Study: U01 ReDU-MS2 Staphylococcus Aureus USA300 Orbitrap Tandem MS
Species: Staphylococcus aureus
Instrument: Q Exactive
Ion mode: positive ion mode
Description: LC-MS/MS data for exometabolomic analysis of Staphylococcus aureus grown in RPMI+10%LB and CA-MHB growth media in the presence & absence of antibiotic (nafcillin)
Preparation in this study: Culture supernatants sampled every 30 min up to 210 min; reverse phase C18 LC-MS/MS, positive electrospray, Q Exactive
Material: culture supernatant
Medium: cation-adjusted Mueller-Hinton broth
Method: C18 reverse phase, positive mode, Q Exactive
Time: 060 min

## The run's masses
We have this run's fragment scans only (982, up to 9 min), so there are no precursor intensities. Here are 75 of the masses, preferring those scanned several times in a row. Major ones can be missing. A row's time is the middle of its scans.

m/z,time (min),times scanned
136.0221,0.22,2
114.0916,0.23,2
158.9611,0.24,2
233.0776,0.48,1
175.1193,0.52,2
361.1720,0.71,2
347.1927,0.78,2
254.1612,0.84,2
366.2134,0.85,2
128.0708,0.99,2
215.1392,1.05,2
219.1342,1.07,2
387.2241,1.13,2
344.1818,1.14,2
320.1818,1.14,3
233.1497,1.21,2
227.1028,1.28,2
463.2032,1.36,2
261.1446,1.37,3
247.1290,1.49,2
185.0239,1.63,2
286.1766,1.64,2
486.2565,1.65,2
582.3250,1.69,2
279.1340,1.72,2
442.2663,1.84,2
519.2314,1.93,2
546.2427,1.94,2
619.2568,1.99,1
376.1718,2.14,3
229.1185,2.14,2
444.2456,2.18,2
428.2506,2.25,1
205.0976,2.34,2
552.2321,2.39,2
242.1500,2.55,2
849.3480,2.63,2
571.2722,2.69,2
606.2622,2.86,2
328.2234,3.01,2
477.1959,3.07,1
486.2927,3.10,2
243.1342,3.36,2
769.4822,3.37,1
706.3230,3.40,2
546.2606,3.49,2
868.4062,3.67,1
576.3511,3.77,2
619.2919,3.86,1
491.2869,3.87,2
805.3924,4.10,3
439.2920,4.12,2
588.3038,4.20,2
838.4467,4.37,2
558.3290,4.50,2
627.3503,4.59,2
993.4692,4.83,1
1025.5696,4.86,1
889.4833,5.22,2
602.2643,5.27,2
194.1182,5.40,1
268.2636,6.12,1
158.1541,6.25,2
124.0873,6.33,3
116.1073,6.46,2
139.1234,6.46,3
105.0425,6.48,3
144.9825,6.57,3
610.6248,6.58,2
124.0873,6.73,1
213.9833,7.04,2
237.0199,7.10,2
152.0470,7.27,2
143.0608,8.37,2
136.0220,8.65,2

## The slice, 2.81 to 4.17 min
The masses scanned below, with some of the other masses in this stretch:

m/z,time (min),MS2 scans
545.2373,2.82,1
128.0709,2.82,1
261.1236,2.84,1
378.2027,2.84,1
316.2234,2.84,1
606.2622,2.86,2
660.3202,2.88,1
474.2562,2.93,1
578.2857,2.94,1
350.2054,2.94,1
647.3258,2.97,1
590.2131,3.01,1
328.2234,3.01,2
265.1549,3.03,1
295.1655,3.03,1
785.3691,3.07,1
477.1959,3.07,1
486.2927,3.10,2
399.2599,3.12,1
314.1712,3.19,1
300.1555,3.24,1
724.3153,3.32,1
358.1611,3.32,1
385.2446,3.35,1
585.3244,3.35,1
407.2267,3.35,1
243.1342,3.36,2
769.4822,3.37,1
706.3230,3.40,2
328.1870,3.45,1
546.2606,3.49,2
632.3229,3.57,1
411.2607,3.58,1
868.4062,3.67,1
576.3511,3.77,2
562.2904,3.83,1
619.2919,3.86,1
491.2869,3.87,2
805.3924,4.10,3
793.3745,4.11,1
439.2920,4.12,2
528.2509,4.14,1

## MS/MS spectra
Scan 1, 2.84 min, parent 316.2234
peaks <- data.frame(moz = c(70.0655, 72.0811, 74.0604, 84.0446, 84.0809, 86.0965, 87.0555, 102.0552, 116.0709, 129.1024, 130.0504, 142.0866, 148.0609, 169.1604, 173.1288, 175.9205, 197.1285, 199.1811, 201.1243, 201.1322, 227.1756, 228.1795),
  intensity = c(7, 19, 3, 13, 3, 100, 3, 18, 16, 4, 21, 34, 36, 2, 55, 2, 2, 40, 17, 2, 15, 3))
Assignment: C15H30N3O4+; most likely C15H29N3O4 as [M+H]+. No structure assigned.
Fragment ions: 70.0655: C4H8N+; 72.0811: C4H10N+; 84.0446: C4H6NO+; 86.0965: C5H12N+; 102.0552: C4H8NO2+; 116.0709: C5H10NO2+; 130.0504: C5H8NO3+; 142.0866: C7H12NO2+; 148.0609: C5H10NO4+; 173.1288: C8H17N2O2+; 199.1811: C11H23N2O+; 201.1243: C9H17N2O3+; 227.1756: C12H23N2O2+ (loss of C3H7NO2)

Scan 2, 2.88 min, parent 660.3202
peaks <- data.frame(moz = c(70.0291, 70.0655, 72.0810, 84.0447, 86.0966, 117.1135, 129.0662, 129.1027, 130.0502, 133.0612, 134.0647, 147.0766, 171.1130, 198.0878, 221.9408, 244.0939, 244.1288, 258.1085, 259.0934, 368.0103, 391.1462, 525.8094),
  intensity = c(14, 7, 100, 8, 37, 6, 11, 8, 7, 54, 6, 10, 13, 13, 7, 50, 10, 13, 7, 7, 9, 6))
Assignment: C27H46N7O12+; most likely C27H45N7O12 as [M+H]+. No structure assigned.
Fragment ions: 70.0291: C3H4NO+; 70.0655: C4H8N+; 72.0810: C4H10N+; 84.0447: C4H6NO+; 86.0966: C5H12N+; 117.1135: C4H13N4+; 129.0662: C5H9N2O2+; 129.1027: C6H13N2O+; 130.0502: C5H8NO3+; 133.0612: C4H9N2O3+; 147.0766: C5H11N2O3+; 171.1130: C8H15N2O2+; 198.0878: C8H12N3O3+; 244.1288: C10H18N3O4+; 258.1085: C10H16N3O5+; 391.1462: C14H23N4O9+

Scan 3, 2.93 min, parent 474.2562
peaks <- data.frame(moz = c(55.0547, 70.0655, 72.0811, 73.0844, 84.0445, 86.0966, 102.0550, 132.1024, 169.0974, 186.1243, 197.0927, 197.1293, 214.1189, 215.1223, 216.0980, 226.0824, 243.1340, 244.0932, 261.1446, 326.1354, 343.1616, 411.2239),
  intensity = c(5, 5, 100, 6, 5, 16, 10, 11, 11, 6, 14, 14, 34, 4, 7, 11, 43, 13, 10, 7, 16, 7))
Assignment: C20H36N5O8+; most likely C20H35N5O8 as [M+H]+. No structure assigned.
Fragment ions: 55.0547: C4H7+; 70.0655: C4H8N+; 72.0811: C4H10N+; 84.0445: C4H6NO+; 86.0966: C5H12N+; 102.0550: C4H8NO2+; 132.1024: C6H14NO2+; 169.0974: C8H13N2O2+; 186.1243: C8H16N3O2+; 197.0927: C9H13N2O3+; 197.1293: C10H17N2O2+; 214.1189: C9H16N3O3+; 216.0980: C8H14N3O4+; 226.0824: C9H12N3O4+; 243.1340: C11H19N2O4+; 244.0932: C9H14N3O5+; 261.1446: C11H21N2O5+; 326.1354: C14H20N3O6+; 343.1616: C14H23N4O6+; 411.2239: C19H31N4O6+ (loss of CH5NO2)
Candidates for C20H35N5O8 [M+H]+, with the chance of each: 0.10 CC(C)CC(NC(=O)C(CCC(=O)O)NC(=O)C(CC(N)=O)NC(=O)C(N)C(C)C)C(=O)O (in silico); 0.05 CCC(C)C(NC(=O)C(CCC(=O)O)NC(=O)C(CC(N)=O)NC(=O)C(N)C(C)C)C(=O)O (in silico); 0.85 none of these

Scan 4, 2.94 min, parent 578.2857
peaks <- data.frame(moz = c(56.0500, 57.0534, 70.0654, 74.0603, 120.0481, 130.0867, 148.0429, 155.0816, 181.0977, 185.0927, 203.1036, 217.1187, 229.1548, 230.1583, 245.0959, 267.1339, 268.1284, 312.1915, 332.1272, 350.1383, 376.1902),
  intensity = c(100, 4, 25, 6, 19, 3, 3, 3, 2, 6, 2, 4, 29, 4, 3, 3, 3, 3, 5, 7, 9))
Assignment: C24H44N5O9S+; most likely C24H43N5O9S as [M+H]+. No structure assigned. Likely class: Polypeptides.
Fragment ions: 56.0500: C3H6N+; 70.0654: C4H8N+; 74.0603: C3H8NO+; 120.0481: C4H10NOS+; 185.0927: C8H13N2O3+; 229.1548: C11H21N2O3+; 332.1272: C13H22N3O5S+; 350.1383: C13H24N3O6S+; 376.1902: C16H30N3O5S+
Candidates for C24H43N5O9S [M+H]+, with the chance of each: 0.10 CC(C)CC(NC(=O)C1CCCN1C(=O)C(CCS(C)=O)NC(=O)C(NC(=O)C(N)C(C)O)C(C)O)C(=O)O (in silico); 0.03 CCC(C)C(NC(=O)C1CCCN1C(=O)C(CCS(C)=O)NC(=O)C(NC(=O)C(N)C(C)O)C(C)O)C(=O)O (in silico); 0.87 none of these

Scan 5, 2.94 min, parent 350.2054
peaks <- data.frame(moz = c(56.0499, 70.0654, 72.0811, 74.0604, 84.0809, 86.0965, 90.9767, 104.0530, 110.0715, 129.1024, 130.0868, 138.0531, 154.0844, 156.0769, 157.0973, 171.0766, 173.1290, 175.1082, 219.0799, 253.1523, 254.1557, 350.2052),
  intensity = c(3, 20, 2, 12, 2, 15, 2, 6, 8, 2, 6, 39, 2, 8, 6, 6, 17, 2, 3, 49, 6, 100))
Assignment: C16H29N3NaO4+; most likely C16H29N3O4 as [M+Na]+. No structure assigned.
Fragment ions: 56.0499: C3H6N+; 70.0654: C4H8N+; 72.0811: C4H10N+; 74.0604: C3H8NO+; 84.0809: C5H10N+; 86.0965: C5H12N+; 110.0715: C5H8N3+; 130.0868: C6H12NO2+; 138.0531: C5H9NNaO2+; 154.0844: C6H13NNaO2+; 156.0769: C6H10N3O2+; 157.0973: C7H13N2O2+; 171.0766: C7H11N2O3+; 173.1290: C8H17N2O2+; 253.1523: C11H22N2NaO3+ (loss of C5H7NO); 350.2052: C16H29N3NaO4+ (precursor)

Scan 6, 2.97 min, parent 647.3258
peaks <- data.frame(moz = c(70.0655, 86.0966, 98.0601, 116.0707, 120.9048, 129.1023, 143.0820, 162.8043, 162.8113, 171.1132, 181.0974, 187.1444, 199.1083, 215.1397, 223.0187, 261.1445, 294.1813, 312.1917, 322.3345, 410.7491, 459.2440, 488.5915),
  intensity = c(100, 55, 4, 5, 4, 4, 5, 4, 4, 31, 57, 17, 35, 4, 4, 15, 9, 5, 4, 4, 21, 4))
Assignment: C27H47N6O12+; most likely C27H46N6O12 as [M+H]+. No structure assigned. Likely class: Polypeptides.
Fragment ions: 70.0655: C4H8N+; 86.0966: C5H12N+; 98.0601: C5H8NO+; 116.0707: C5H10NO2+; 143.0820: C6H11N2O2+; 171.1132: C8H15N2O2+; 181.0974: C9H13N2O2+; 187.1444: C9H19N2O2+; 199.1083: C9H15N2O3+; 215.1397: C10H19N2O3+; 261.1445: C11H21N2O5+; 294.1813: C15H24N3O3+; 312.1917: C15H26N3O4+; 459.2440: C19H39O12+

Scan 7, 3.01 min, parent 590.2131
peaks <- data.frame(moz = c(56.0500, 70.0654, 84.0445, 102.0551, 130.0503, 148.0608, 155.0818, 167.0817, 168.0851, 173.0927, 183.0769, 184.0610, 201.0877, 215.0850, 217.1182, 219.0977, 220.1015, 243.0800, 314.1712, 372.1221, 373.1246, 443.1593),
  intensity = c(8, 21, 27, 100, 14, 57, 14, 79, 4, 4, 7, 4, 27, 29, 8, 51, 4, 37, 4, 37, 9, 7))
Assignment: C23H36N5O11S+; most likely C23H35N5O11S as [M+H]+. No structure assigned. Likely class: Polypeptides.
Fragment ions: 56.0500: C3H6N+; 70.0654: C4H8N+; 84.0445: C4H6NO+; 102.0551: C4H8NO2+; 130.0503: C5H8NO3+; 148.0608: C5H10NO4+; 155.0818: C7H11N2O2+; 167.0817: C8H11N2O2+; 173.0927: C7H13N2O3+; 183.0769: C8H11N2O3+; 184.0610: C8H10NO4+; 201.0877: C8H13N2O4+; 217.1182: C9H17N2O4+; 219.0977: C8H15N2O5+; 372.1221: C15H22N3O6S+
Candidates for C23H35N5O11S [M+H]+, with the chance of each: 0.23 CSCCC(NC(=O)C1CCC(=O)N1)C(=O)NC(CCC(=O)O)C(=O)NC(C)C(=O)NC(CCC(=O)O)C(=O)O (in silico); 0.77 none of these

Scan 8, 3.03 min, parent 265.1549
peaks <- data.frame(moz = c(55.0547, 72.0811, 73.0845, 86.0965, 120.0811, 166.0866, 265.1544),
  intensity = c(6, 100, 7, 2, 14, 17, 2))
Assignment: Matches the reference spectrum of Valylphenylalanine. Formula C14H20N2O3, ion [M+H]+, structure CC(C)C(N)C(=O)NC(Cc1ccccc1)C(=O)O. Belongs to Organic acids and derivatives / Carboxylic acids and derivatives.
Fragment ions: 55.0547: C4H7+; 72.0811: C4H10N+ valine immonium; 86.0965: C5H12N+; 120.0811: C8H10N+ phenylalanine immonium; 166.0866: C9H12NO2+ (*NC(Cc1ccccc1)C(=O)O); 265.1544: C14H21N2O3+ (precursor)

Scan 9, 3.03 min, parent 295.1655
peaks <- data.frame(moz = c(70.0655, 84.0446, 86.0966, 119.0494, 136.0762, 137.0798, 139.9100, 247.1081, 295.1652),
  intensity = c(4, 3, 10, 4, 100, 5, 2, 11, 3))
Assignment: H-Tyr-Leu-OH, CC(C)CC(NC(=O)C(N)Cc1ccc(O)cc1)C(=O)O or a close isomer (C15H22N2O4, [M+H]+). Likely class: Carboxylic acids and derivatives.
Fragment ions: 70.0655: C4H8N+; 86.0966: C5H12N+; 136.0762: C8H10NO+; 247.1081: C13H15N2O3+; 295.1652: C15H23N2O4+ (precursor)
Candidates for C15H22N2O4 [M+H]+, with the chance of each: 0.39 H-Tyr-Leu-OH, CC(C)CC(NC(=O)C(N)Cc1ccc(O)cc1)C(=O)O; 0.09 H-Tyr-Ile-OH, CCC(C)C(NC(=O)C(N)Cc1ccc(O)cc1)C(=O)O; 0.52 none of these

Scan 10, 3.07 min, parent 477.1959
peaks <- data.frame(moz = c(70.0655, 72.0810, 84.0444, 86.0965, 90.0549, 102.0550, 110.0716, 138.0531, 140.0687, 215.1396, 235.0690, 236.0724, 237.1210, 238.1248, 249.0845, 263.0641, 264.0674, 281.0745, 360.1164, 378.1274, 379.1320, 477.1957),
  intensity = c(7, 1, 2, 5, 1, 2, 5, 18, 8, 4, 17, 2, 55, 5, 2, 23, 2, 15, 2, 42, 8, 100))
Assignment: C20H30N4NaO8+; most likely C20H30N4O8 as [M+Na]+. No structure assigned.
Fragment ions: 70.0655: C4H8N+; 84.0444: C4H6NO+; 86.0965: C5H12N+; 110.0716: C5H8N3+; 138.0531: C5H9NNaO2+; 140.0687: C5H11NNaO2+; 215.1396: C10H19N2O3+; 235.0690: C9H12N2NaO4+; 237.1210: C10H18N2NaO3+; 263.0641: C10H12N2NaO5+; 281.0745: C10H14N2NaO6+; 378.1274: C15H21N3NaO7+ (loss of C5H9NO); 477.1957: C20H30N4NaO8+ (precursor)
Candidates for C20H30N4O8 [M+Na]+, with the chance of each: 0.21 CC(C)C(NC(=O)C1CCCN1C(=O)C(CCC(=O)O)NC(=O)C1CCC(=O)N1)C(=O)O (in silico); 0.79 none of these

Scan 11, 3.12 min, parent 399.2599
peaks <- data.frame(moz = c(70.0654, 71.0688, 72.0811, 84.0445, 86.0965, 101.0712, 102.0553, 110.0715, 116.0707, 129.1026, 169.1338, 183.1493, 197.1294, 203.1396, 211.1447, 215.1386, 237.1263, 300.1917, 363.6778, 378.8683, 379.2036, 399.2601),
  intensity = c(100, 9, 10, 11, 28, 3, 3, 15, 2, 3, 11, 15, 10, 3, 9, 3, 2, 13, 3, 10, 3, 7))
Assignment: C19H35N4O5+; most likely C19H34N4O5 as [M+H]+. No structure assigned. Likely class: Polypeptides.
Fragment ions: 70.0654: C4H8N+; 72.0811: C4H10N+; 84.0445: C4H6NO+; 86.0965: C5H12N+; 110.0715: C5H8N3+; 169.1338: C9H17N2O+; 183.1493: C10H19N2O+; 197.1294: C10H17N2O2+; 211.1447: C11H19N2O2+; 300.1917: C14H26N3O4+ (loss of C5H9NO); 399.2601: C19H35N4O5+ (precursor)

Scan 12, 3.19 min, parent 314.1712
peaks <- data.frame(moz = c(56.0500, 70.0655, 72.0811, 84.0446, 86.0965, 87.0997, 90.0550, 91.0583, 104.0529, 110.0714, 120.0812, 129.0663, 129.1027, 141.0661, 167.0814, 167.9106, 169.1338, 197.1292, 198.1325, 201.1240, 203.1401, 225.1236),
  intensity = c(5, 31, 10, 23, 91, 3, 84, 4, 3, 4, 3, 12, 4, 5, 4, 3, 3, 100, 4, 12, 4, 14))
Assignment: Composition C14H24N3O5+; not identified further.
Fragment ions: 56.0500: C3H6N+; 70.0655: C4H8N+; 72.0811: C4H10N+; 84.0446: C4H6NO+; 86.0965: C5H12N+; 90.0550: C3H8NO2+; 129.0663: C5H9N2O2+; 141.0661: C6H9N2O2+; 167.0814: C8H11N2O2+; 197.1292: C10H17N2O2+; 201.1240: C9H17N2O3+; 225.1236: C11H17N2O3+ (loss of C3H7NO2)

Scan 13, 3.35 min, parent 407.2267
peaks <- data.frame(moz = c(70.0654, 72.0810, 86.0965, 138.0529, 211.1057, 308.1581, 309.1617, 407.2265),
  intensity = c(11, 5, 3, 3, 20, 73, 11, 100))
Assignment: C18H32N4NaO5+; most likely C18H32N4O5 as [M+Na]+. No structure assigned. Likely class: Polypeptides.
Fragment ions: 70.0654: C4H8N+; 72.0810: C4H10N+; 86.0965: C5H12N+; 138.0529: C5H9NNaO2+; 211.1057: C8H16N2NaO3+; 308.1581: C13H23N3NaO4+ (loss of C5H9NO); 407.2265: C18H32N4NaO5+ (precursor)
Candidates for C18H32N4O5 [M+Na]+, with the chance of each: 0.12 CCC(C)C(N)C(=O)NCC(=O)N1CCCC1C(=O)NC(C(=O)O)C(C)C (in silico); 0.12 CC(C)CC(N)C(=O)NCC(=O)N1CCCC1C(=O)NC(C(=O)O)C(C)C (in silico); 0.76 none of these

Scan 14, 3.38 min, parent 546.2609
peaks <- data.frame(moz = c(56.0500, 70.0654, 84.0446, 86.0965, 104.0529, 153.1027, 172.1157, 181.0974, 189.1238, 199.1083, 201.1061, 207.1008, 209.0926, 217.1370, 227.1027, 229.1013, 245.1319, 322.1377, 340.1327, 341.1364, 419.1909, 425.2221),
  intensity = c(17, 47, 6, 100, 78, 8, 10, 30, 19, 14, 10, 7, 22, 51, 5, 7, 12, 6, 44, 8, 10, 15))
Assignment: C23H40N5O8S+; most likely C23H39N5O8S as [M+H]+. No structure assigned. Likely class: Polypeptides.
Fragment ions: 56.0500: C3H6N+; 70.0654: C4H8N+; 84.0446: C4H6NO+; 86.0965: C5H12N+; 104.0529: C4H10NS+; 153.1027: C8H13N2O+; 172.1157: C9H18NS+; 181.0974: C9H13N2O2+; 189.1238: C8H17N2O3+; 199.1083: C9H15N2O3+; 201.1061: C9H17N2OS+; 209.0926: C10H13N2O3+; 217.1370: C10H21N2OS+; 227.1027: C10H15N2O4+; 245.1319: C11H21N2O2S+; 340.1327: C15H22N3O4S+
Candidates for C23H39N5O8S [M+H]+, with the chance of each: 0.12 CSCCC(NC(=O)C1CCCN1C(=O)C(N)CCC(=O)O)C(=O)NC(CC(C)C)C(=O)NCC(=O)O (in silico); 0.04 CCC(C)C(NC(=O)C(CCSC)NC(=O)C1CCCN1C(=O)C(N)CCC(=O)O)C(=O)NCC(=O)O (in silico); 0.84 none of these

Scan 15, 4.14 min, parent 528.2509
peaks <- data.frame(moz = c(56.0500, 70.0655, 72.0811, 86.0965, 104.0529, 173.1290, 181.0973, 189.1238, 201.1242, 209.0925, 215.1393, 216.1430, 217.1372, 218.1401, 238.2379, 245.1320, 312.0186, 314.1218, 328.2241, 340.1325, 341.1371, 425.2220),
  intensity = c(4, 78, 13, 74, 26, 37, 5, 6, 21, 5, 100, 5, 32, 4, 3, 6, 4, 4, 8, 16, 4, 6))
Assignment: By mass alone: 173.1290 C8H17N2O2+, 86.0965 C5H12N+, 72.0811 C4H10N+, 70.0655 C4H8N+. Possible markers: 86.0965 (leucine or isoleucine immonium), 70.0655 (proline immonium). Tentative formulas, best first: C26H39N3NaO5S+, score 0.09. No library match.

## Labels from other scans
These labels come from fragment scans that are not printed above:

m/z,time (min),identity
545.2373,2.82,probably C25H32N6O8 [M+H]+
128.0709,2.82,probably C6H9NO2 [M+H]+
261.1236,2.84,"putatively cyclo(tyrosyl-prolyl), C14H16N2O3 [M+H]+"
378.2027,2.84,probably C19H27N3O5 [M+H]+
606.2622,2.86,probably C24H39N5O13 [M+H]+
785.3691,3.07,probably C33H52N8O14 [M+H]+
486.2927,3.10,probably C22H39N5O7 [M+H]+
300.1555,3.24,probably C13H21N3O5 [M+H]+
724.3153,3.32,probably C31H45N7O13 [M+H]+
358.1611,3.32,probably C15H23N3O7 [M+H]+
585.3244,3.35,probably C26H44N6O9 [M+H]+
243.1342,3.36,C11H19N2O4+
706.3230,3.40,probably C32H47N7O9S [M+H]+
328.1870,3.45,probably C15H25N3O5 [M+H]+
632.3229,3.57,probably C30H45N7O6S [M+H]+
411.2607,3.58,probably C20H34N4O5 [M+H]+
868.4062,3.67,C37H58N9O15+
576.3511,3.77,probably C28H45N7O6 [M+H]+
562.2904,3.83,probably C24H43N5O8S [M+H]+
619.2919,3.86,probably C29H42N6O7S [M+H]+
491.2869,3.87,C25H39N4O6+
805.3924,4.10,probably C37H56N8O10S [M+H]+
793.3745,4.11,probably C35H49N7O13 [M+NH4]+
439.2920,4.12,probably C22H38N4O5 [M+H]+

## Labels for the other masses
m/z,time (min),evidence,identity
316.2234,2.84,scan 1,probably C15H29N3O4 [M+H]+
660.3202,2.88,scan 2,probably C27H45N7O12 [M+H]+
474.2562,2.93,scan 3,probably C20H35N5O8 [M+H]+
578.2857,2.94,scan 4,probably C24H43N5O9S [M+H]+
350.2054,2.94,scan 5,probably C16H29N3O4 [M+Na]+
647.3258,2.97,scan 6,probably C27H46N6O12 [M+H]+
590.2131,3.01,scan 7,probably C23H35N5O11S [M+H]+
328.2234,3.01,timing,probably [M+H]+ of the molecule that gives 350.2054 (C16H29N3O4)
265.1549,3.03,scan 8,"putatively Valylphenylalanine, C14H20N2O3 [M+H]+"
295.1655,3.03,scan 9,"H-Tyr-Leu-OH or an isomer, C15H22N2O4 [M+H]+"
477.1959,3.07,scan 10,probably C20H30N4O8 [M+Na]+
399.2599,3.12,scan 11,probably C19H34N4O5 [M+H]+
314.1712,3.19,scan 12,C14H24N3O5+
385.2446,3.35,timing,probably [M+H]+ of the molecule that gives 407.2267 (C18H32N4O5)
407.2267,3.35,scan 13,probably C18H32N4O5 [M+Na]+
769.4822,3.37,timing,probably [2M+H]+ of the molecule that gives 407.2267 (C18H32N4O5)
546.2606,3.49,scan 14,probably C23H39N5O8S [M+H]+
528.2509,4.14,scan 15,unlabelled

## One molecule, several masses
- At 2.94 min, 2 masses probably come from one molecule, C16H29N3O4: 350.2054 [M+Na]+ and 328.2234 [M+H]+.
- At 3.35 min, 3 masses probably come from one molecule, C18H32N4O5: 407.2267 [M+Na]+, 385.2446 [M+H]+ and 769.4822 [2M+H]+.